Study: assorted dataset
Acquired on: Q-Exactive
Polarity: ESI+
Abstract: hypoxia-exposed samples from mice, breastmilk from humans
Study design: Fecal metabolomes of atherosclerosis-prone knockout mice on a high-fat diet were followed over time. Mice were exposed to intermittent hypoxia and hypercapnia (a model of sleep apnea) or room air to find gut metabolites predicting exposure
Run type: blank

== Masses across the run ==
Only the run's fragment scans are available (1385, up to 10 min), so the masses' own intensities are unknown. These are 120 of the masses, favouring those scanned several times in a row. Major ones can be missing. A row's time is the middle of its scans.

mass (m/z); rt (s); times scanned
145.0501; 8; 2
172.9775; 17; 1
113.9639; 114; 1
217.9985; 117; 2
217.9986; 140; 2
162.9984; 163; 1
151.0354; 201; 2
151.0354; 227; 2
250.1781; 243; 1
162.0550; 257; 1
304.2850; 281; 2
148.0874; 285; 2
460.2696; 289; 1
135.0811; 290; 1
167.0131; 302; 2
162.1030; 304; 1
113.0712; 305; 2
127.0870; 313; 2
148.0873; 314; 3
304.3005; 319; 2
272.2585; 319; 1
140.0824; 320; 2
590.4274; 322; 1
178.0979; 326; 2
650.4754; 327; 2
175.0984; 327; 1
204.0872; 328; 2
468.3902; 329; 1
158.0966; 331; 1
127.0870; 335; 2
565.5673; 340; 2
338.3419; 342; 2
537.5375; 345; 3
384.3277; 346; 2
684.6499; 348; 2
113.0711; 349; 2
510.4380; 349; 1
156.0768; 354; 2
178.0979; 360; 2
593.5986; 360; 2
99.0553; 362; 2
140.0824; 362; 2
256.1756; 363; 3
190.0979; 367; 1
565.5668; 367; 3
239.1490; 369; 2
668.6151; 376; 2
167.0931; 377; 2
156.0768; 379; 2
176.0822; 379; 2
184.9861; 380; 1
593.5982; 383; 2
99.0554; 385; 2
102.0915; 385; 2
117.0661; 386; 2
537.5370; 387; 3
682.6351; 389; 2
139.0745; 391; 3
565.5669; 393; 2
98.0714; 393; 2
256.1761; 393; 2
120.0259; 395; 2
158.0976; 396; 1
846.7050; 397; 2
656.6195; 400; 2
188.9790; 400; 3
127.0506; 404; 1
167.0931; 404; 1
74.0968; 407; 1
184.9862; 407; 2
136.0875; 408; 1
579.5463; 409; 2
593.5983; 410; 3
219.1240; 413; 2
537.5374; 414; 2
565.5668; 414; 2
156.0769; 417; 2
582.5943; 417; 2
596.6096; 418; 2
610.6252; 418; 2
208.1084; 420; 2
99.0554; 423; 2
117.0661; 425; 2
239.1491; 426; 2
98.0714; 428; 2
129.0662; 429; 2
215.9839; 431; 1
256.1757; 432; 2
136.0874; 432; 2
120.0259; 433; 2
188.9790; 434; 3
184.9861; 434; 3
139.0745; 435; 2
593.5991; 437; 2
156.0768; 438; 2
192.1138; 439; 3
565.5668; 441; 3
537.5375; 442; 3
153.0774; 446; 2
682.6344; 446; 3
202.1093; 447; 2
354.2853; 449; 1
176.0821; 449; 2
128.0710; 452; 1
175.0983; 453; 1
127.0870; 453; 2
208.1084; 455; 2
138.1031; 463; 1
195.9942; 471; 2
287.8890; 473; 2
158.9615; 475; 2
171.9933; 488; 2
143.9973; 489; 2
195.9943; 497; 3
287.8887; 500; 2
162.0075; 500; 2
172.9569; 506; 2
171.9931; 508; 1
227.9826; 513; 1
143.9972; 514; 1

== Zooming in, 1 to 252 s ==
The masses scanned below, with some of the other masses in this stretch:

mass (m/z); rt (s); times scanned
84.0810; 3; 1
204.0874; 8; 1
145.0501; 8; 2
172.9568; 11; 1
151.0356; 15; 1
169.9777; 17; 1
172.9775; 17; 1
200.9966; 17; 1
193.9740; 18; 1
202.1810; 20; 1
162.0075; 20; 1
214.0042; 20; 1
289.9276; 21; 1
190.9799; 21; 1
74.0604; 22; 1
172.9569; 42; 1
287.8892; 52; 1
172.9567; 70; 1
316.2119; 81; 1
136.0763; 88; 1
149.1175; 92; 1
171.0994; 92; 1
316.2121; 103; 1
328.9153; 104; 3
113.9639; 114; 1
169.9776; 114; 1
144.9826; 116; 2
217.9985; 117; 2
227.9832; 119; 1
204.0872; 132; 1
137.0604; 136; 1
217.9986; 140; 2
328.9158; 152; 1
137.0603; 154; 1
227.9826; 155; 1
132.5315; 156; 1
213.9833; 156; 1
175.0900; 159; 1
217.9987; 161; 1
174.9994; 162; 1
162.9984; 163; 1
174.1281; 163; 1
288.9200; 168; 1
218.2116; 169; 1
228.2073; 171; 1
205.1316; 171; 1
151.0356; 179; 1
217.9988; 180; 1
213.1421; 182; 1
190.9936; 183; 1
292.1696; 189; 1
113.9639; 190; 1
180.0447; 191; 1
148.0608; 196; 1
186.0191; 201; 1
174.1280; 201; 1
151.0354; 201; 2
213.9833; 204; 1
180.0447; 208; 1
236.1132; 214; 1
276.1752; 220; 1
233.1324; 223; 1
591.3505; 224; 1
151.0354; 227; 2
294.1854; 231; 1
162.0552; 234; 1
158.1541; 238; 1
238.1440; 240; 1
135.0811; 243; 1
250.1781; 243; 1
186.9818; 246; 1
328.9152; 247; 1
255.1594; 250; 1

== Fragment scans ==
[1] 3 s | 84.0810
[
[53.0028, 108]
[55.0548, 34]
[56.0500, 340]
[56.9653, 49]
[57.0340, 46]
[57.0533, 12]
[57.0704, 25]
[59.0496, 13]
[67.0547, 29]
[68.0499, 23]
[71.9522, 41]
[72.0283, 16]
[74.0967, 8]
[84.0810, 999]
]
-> Composition C5H10N+; not identified further. Estimated probability 1.00.
Peak formulas, by exact mass: 55.0548 C4H7+; 56.0500 C3H6N+; 57.0704 C4H9+; 67.0547 C5H7+; 68.0499 C4H6N+; 84.0810 C5H10N+ precursor

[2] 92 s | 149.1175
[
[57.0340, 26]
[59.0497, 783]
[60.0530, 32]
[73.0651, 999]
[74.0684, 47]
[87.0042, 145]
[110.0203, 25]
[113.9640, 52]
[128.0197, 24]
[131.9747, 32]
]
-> C7H17O3+; most likely C7H16O3 as [M+H]+. No structure assigned. Estimated probability 0.93. Likely class: Organooxygen compounds.
Peak formulas, by exact mass: 59.0497 C3H7O+; 73.0651 C4H9O+
Structure candidates for C7H16O3 [M+H]+, most likely first: 1-(1-methoxypropan-2-yloxy)propan-2-ol, COCC(C)OCC(C)O 0.13; 2-(2-methoxypropoxy)propan-1-ol, COC(C)COC(C)CO 0.05; other 0.82

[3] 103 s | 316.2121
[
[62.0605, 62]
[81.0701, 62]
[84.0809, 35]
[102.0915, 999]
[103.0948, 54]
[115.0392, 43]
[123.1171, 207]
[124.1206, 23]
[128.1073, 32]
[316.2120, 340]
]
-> C16H30NO5+; most likely C16H29NO5 as [M+H]+. No structure assigned. Estimated probability 0.92. Likely class: Fatty Acyls.
Peak formulas, by exact mass: 62.0605 C2H8NO+; 81.0701 C6H9+; 102.0915 C5H12NO+; 115.0392 C5H7O3+; 123.1171 C9H15+; 316.2120 C16H30NO5+ precursor
Structure candidates for C16H29NO5 [M+H]+, most likely first: COC(=O)CCC(=O)OCCN1C(C)(C)CC(O)CC1(C)C 0.11; CC1(C)CC(OC(=O)CCCC(=O)O)CC(C)(C)N1CCO (in silico) 0.03; COC(=O)CCC(=O)OC1CC(C)(C)N(CCO)C(C)(C)C1 (in silico) 0.03; other 0.83

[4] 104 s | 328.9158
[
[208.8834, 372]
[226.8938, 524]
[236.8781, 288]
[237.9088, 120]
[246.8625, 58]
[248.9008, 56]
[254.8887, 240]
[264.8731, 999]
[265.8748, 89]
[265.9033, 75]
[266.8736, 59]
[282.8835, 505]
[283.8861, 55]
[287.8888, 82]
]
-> Likely inorganic or metal-containing ion. Estimated probability 0.80.

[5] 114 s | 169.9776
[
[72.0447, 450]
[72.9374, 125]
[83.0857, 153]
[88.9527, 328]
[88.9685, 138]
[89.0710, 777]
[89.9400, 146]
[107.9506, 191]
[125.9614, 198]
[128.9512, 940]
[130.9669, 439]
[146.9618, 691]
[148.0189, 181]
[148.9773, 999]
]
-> Likely inorganic or metal-containing ion. Estimated probability 0.80.

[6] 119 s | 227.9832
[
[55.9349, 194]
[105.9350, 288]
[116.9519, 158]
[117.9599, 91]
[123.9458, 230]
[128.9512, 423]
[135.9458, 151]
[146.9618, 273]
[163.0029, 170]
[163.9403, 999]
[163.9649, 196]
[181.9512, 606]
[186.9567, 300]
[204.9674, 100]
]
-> Likely inorganic or metal-containing ion. Estimated probability 0.80.

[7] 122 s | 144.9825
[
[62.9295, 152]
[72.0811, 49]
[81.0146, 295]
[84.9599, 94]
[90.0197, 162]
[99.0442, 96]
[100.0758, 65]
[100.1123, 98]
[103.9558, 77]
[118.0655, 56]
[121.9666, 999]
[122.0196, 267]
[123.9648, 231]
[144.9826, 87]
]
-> Likely inorganic or metal-containing ion. A better scan would help confirm this. Estimated probability 0.78.

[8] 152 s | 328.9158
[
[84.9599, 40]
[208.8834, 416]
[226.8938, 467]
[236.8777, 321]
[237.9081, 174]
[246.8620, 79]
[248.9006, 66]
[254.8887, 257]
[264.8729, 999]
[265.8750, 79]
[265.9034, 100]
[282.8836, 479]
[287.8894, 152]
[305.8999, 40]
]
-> Likely inorganic or metal-containing ion. Estimated probability 0.80.

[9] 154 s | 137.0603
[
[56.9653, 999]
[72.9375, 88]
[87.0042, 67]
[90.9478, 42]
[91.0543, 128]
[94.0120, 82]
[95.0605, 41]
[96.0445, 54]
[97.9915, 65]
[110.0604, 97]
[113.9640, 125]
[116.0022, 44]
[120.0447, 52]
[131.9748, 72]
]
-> Best ion formula, uncertain: C8H9O2+. This spectrum alone may not be enough to confirm it.

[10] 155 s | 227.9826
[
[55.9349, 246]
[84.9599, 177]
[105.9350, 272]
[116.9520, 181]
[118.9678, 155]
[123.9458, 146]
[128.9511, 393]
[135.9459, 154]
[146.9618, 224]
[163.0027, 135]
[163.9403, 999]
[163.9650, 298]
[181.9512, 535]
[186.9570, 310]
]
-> Likely inorganic or metal-containing ion. Estimated probability 0.80.

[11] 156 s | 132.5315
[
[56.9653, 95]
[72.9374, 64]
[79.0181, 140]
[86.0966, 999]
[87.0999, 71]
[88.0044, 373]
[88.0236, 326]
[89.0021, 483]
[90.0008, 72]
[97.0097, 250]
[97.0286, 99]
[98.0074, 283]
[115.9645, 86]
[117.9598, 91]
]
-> No annotation.

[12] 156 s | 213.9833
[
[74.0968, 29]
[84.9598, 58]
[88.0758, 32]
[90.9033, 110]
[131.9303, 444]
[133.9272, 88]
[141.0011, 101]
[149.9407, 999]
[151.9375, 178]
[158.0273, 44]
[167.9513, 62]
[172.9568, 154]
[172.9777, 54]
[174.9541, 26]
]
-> Likely inorganic or metal-containing ion. Estimated probability 0.80.

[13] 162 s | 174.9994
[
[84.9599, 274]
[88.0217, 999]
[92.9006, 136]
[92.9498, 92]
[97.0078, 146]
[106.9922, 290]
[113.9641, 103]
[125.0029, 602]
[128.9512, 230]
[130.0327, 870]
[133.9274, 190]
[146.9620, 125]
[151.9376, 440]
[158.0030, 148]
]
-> No confident match or formula.

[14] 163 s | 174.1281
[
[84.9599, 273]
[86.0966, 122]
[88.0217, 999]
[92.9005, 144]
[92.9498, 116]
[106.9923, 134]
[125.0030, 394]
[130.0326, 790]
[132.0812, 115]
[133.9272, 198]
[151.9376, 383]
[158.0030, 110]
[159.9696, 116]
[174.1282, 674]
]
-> Best ion formula, uncertain: C12H16N+. This spectrum alone may not be enough to confirm it. Some main peaks are unassigned, so the spectrum may be mixed.

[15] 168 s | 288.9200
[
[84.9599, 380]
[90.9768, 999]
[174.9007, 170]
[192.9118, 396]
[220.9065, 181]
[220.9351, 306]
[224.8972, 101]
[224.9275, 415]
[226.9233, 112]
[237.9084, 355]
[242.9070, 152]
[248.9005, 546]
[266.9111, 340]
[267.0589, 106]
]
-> Likely inorganic or metal-containing ion. Estimated probability 0.80.

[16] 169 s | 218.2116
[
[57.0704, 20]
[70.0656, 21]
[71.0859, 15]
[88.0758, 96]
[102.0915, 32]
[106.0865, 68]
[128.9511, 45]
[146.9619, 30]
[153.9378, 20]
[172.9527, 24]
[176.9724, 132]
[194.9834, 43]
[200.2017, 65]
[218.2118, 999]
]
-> Composition C12H28NO2+; not identified further. Estimated probability 1.00. Likely class: Fatty Acyls.
Peak formulas, by exact mass: 57.0704 C4H9+; 71.0859 C5H11+; 200.2017 C12H26NO+; 218.2118 C12H28NO2+ precursor

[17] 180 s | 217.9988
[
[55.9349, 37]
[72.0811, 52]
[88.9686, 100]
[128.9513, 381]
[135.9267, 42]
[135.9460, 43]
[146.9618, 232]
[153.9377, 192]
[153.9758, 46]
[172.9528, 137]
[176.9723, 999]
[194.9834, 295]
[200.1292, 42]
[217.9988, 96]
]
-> Likely inorganic or metal-containing ion. Estimated probability 0.80.

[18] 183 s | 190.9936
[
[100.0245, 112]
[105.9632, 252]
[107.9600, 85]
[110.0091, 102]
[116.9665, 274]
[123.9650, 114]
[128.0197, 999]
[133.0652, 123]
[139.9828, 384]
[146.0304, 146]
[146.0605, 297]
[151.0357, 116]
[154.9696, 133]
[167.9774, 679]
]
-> Likely inorganic or metal-containing ion. Estimated probability 0.80.

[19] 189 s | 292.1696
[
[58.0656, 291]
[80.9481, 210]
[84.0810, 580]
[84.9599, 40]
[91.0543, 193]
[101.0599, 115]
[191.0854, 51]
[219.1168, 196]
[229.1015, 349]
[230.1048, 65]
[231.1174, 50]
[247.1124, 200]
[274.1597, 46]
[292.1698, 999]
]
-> C20H22NO+; most likely C20H21NO as [M+H]+. No structure assigned. Estimated probability 0.87. Likely class: Dibenzocycloheptenes.
Peak formulas, by exact mass: 58.0656 C3H8N+; 84.0810 C5H10N+; 91.0543 C7H7+; 191.0854 C15H11+; 219.1168 C17H15+; 229.1015 C18H13+; 231.1174 C18H15+; 247.1124 C18H15O+; 274.1597 C20H20N+; 292.1698 C20H22NO+ precursor
Structure candidates for C20H21NO [M+H]+, most likely first: CN(C)CCC=C1c2ccccc2C2OC2c2ccccc21 0.24; CN(C)CCC=C1c2ccccc2CC(=O)c2ccccc21 (in silico) 0.14; other 0.62

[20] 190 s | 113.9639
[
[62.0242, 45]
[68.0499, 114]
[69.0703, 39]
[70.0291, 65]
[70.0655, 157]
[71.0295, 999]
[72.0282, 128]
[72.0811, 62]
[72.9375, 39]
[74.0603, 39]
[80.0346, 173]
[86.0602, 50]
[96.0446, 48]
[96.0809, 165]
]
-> Unassigned.

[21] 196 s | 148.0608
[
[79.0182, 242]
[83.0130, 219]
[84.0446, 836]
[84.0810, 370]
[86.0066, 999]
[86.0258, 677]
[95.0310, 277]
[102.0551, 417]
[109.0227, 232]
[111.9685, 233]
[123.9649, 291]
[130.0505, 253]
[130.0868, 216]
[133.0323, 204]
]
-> Composition C5H10NO4+; not identified further.

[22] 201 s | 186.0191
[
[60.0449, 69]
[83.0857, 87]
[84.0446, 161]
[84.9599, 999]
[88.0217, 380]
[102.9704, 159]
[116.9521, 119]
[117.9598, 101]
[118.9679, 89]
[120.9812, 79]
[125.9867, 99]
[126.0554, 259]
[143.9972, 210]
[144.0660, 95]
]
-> Unknown.

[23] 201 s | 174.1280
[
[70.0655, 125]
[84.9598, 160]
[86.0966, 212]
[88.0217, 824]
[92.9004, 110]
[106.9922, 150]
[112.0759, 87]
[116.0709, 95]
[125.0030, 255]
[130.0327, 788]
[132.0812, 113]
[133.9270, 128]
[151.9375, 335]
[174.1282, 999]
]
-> Best ion formula, uncertain: C12H16N+. This spectrum alone may not be enough to confirm it. Some main peaks are unassigned, so the spectrum may be mixed.

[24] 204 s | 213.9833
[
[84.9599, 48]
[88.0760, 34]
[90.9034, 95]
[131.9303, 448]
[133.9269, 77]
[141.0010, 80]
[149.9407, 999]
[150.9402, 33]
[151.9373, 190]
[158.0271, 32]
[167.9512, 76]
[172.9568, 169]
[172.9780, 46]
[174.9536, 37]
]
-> Likely inorganic or metal-containing ion. Estimated probability 0.80.

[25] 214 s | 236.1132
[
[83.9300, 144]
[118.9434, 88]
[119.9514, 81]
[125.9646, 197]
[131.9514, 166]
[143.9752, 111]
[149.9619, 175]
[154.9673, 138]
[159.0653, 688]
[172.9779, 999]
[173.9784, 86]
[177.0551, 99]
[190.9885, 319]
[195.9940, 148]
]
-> Composition C9H18NO6+; not identified further. Some main peaks are unassigned, so the spectrum may be mixed.

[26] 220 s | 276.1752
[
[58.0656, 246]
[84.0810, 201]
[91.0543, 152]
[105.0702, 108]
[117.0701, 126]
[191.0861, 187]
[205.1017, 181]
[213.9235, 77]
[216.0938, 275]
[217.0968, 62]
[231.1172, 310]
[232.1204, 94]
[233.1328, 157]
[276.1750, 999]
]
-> C20H22N+; most likely C20H21N as [M+H]+. No structure assigned. Estimated probability 0.96. Likely class: Dibenzocycloheptenes.
Peak formulas, by exact mass: 58.0656 C3H8N+; 84.0810 C5H10N+; 91.0543 C7H7+; 105.0702 C8H9+; 117.0701 C9H9+; 191.0861 C15H11+; 205.1017 C16H13+; 216.0938 C17H12+•; 231.1172 C18H15+; 233.1328 C18H17+; 276.1750 C20H22N+ precursor
Structure candidates for C20H21N [M+H]+, most likely first: cyclobenzaprine, CN(C)CCC=C1c2ccccc2C=Cc2ccccc21 0.46; CN(C)CCC=C1C=c2ccccc2=Cc2ccccc21 0.06; other 0.48

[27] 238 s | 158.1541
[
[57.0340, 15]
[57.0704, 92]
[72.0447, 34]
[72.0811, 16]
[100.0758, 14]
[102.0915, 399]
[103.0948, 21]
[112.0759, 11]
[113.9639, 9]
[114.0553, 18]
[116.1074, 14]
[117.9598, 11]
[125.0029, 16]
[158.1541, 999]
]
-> C9H20NO+; most likely C9H19NO as [M+H]+. No structure assigned. Estimated probability 0.94.
Peak formulas, by exact mass: 57.0704 C4H9+; 72.0447 C3H6NO+; 72.0811 C4H10N+; 102.0915 C5H12NO+; 158.1541 C9H20NO+ precursor

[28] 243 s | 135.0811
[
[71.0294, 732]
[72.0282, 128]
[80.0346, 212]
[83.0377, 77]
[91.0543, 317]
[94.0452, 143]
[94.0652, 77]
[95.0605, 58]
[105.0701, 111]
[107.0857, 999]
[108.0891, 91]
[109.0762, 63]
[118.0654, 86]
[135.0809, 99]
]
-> C9H11O+; most likely C9H10O as [M+H]+. No structure assigned. Estimated probability 0.96. Likely class: Benzene and substituted derivatives.
Peak formulas, by exact mass: 91.0543 C7H7+; 105.0701 C8H9+; 107.0857 C8H11+; 135.0809 C9H11O+ precursor
Structure candidates for C9H10O [M+H]+, most likely first: 2,4-Dimethylbenzaldehyde, Cc1ccc(C=O)c(C)c1 0.13; 3,4-Dimethylbenzaldehyde, Cc1ccc(C=O)cc1C 0.09; 3,5-Dimethylbenzaldehyde, Cc1cc(C)cc(C=O)c1 0.05; 2,3-Dimethylbenzaldehyde, Cc1cccc(C=O)c1C 0.04; other 0.69

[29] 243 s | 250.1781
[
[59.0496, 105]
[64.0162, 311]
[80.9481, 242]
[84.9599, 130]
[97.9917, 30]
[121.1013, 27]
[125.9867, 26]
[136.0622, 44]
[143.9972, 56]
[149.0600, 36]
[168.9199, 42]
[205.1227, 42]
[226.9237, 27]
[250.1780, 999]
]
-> Composition C13H25NNaO2+; not identified further. This ion alone may not settle the call.

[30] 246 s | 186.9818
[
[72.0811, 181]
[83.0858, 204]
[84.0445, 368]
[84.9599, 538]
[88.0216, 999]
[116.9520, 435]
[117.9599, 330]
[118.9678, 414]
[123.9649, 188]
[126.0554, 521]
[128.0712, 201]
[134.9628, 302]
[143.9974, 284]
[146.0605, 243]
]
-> No confident match or formula.

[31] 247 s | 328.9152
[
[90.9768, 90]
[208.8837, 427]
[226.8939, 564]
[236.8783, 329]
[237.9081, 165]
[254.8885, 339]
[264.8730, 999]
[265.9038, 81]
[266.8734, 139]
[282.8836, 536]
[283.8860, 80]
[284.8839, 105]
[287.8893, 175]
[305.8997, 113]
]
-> Likely inorganic or metal-containing ion. Estimated probability 0.80.

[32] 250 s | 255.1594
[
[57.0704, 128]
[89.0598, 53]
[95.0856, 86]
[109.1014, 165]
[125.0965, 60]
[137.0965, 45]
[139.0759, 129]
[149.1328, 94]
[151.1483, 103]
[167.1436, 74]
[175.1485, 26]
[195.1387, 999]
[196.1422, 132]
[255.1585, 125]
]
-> Composition C14H23O4+; not identified further. Estimated probability 0.99.
Peak formulas, by exact mass: 57.0704 C4H9+; 95.0856 C7H11+; 109.1014 C8H13+; 125.0965 C8H13O+; 137.0965 C9H13O+; 139.0759 C8H11O2+; 149.1328 C11H17+; 151.1483 C11H19+; 167.1436 C11H19O+; 195.1387 C12H19O2+; 255.1585 C14H23O4+ precursor

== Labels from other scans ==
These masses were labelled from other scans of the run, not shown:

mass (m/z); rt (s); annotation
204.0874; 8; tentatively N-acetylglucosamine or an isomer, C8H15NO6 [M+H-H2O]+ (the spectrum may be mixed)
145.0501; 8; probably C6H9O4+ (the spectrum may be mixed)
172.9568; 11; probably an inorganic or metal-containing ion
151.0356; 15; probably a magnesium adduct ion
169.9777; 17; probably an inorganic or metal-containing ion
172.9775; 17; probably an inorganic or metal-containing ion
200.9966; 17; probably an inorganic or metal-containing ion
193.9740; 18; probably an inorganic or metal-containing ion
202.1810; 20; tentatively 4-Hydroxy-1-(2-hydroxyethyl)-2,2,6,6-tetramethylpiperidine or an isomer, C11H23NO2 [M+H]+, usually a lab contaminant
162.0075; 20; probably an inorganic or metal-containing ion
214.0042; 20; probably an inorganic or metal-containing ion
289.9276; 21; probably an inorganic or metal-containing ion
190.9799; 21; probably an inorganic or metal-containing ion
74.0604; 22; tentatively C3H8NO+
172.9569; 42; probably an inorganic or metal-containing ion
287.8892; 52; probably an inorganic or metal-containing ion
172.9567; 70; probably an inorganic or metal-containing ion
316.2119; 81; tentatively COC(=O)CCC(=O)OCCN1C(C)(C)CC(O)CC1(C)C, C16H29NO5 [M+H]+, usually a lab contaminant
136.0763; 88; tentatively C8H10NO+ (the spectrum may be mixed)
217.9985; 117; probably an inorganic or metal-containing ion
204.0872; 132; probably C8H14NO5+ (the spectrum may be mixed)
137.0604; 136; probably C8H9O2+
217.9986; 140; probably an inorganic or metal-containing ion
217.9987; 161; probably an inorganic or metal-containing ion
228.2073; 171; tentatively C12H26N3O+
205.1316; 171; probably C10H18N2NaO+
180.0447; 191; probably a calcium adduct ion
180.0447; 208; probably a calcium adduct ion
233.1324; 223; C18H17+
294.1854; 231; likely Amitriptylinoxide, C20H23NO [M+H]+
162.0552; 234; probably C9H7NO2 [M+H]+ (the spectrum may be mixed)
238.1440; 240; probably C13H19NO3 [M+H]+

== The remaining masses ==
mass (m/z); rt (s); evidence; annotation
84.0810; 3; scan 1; C5H10N+
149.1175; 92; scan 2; probably C7H16O3 [M+H]+
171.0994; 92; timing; probably [M+Na]+ of the molecule that gives 149.1175 (C7H16O3)
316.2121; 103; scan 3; probably C16H29NO5 [M+H]+
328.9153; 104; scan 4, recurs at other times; probably an inorganic or metal-containing ion (perhaps background, or a peak's tail)
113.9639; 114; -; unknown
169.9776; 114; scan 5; probably an inorganic or metal-containing ion
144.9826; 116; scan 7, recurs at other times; probably an inorganic or metal-containing ion (perhaps background, or a peak's tail)
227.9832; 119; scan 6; probably an inorganic or metal-containing ion
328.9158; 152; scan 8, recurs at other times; probably an inorganic or metal-containing ion (perhaps background, or a peak's tail)
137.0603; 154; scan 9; tentatively C8H9O2+
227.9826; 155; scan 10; probably an inorganic or metal-containing ion
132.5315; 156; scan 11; unknown
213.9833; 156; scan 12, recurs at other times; probably an inorganic or metal-containing ion (perhaps background, or a peak's tail)
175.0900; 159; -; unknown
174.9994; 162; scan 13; unknown
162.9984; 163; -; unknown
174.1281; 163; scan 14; tentatively C12H16N+ (the spectrum may be mixed)
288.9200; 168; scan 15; probably an inorganic or metal-containing ion
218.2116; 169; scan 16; C12H28NO2+
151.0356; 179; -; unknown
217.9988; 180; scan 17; probably an inorganic or metal-containing ion
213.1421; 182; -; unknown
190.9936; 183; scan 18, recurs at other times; probably an inorganic or metal-containing ion (perhaps background, or a peak's tail)
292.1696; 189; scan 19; probably C20H21NO [M+H]+
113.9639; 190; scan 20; unknown
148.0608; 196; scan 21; probably C5H10NO4+
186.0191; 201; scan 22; unknown
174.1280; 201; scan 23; tentatively C12H16N+ (the spectrum may be mixed)
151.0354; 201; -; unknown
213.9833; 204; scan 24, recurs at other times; probably an inorganic or metal-containing ion (perhaps background, or a peak's tail)
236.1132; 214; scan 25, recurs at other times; probably C9H18NO6+ (the spectrum may be mixed) (perhaps background, or a peak's tail)
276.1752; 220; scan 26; probably C20H21N [M+H]+
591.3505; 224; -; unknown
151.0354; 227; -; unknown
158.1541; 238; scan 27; probably C9H19NO [M+H]+
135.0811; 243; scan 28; probably C9H10O [M+H]+
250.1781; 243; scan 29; probably C13H25NNaO2+
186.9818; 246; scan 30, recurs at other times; unknown (perhaps background, or a peak's tail)
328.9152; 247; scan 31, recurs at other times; probably an inorganic or metal-containing ion (perhaps background, or a peak's tail)
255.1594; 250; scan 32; C14H23O4+

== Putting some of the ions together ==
- At 92 s, 2 masses probably come from one molecule, C7H16O3: 149.1175 [M+H]+ and 171.0994 [M+Na]+.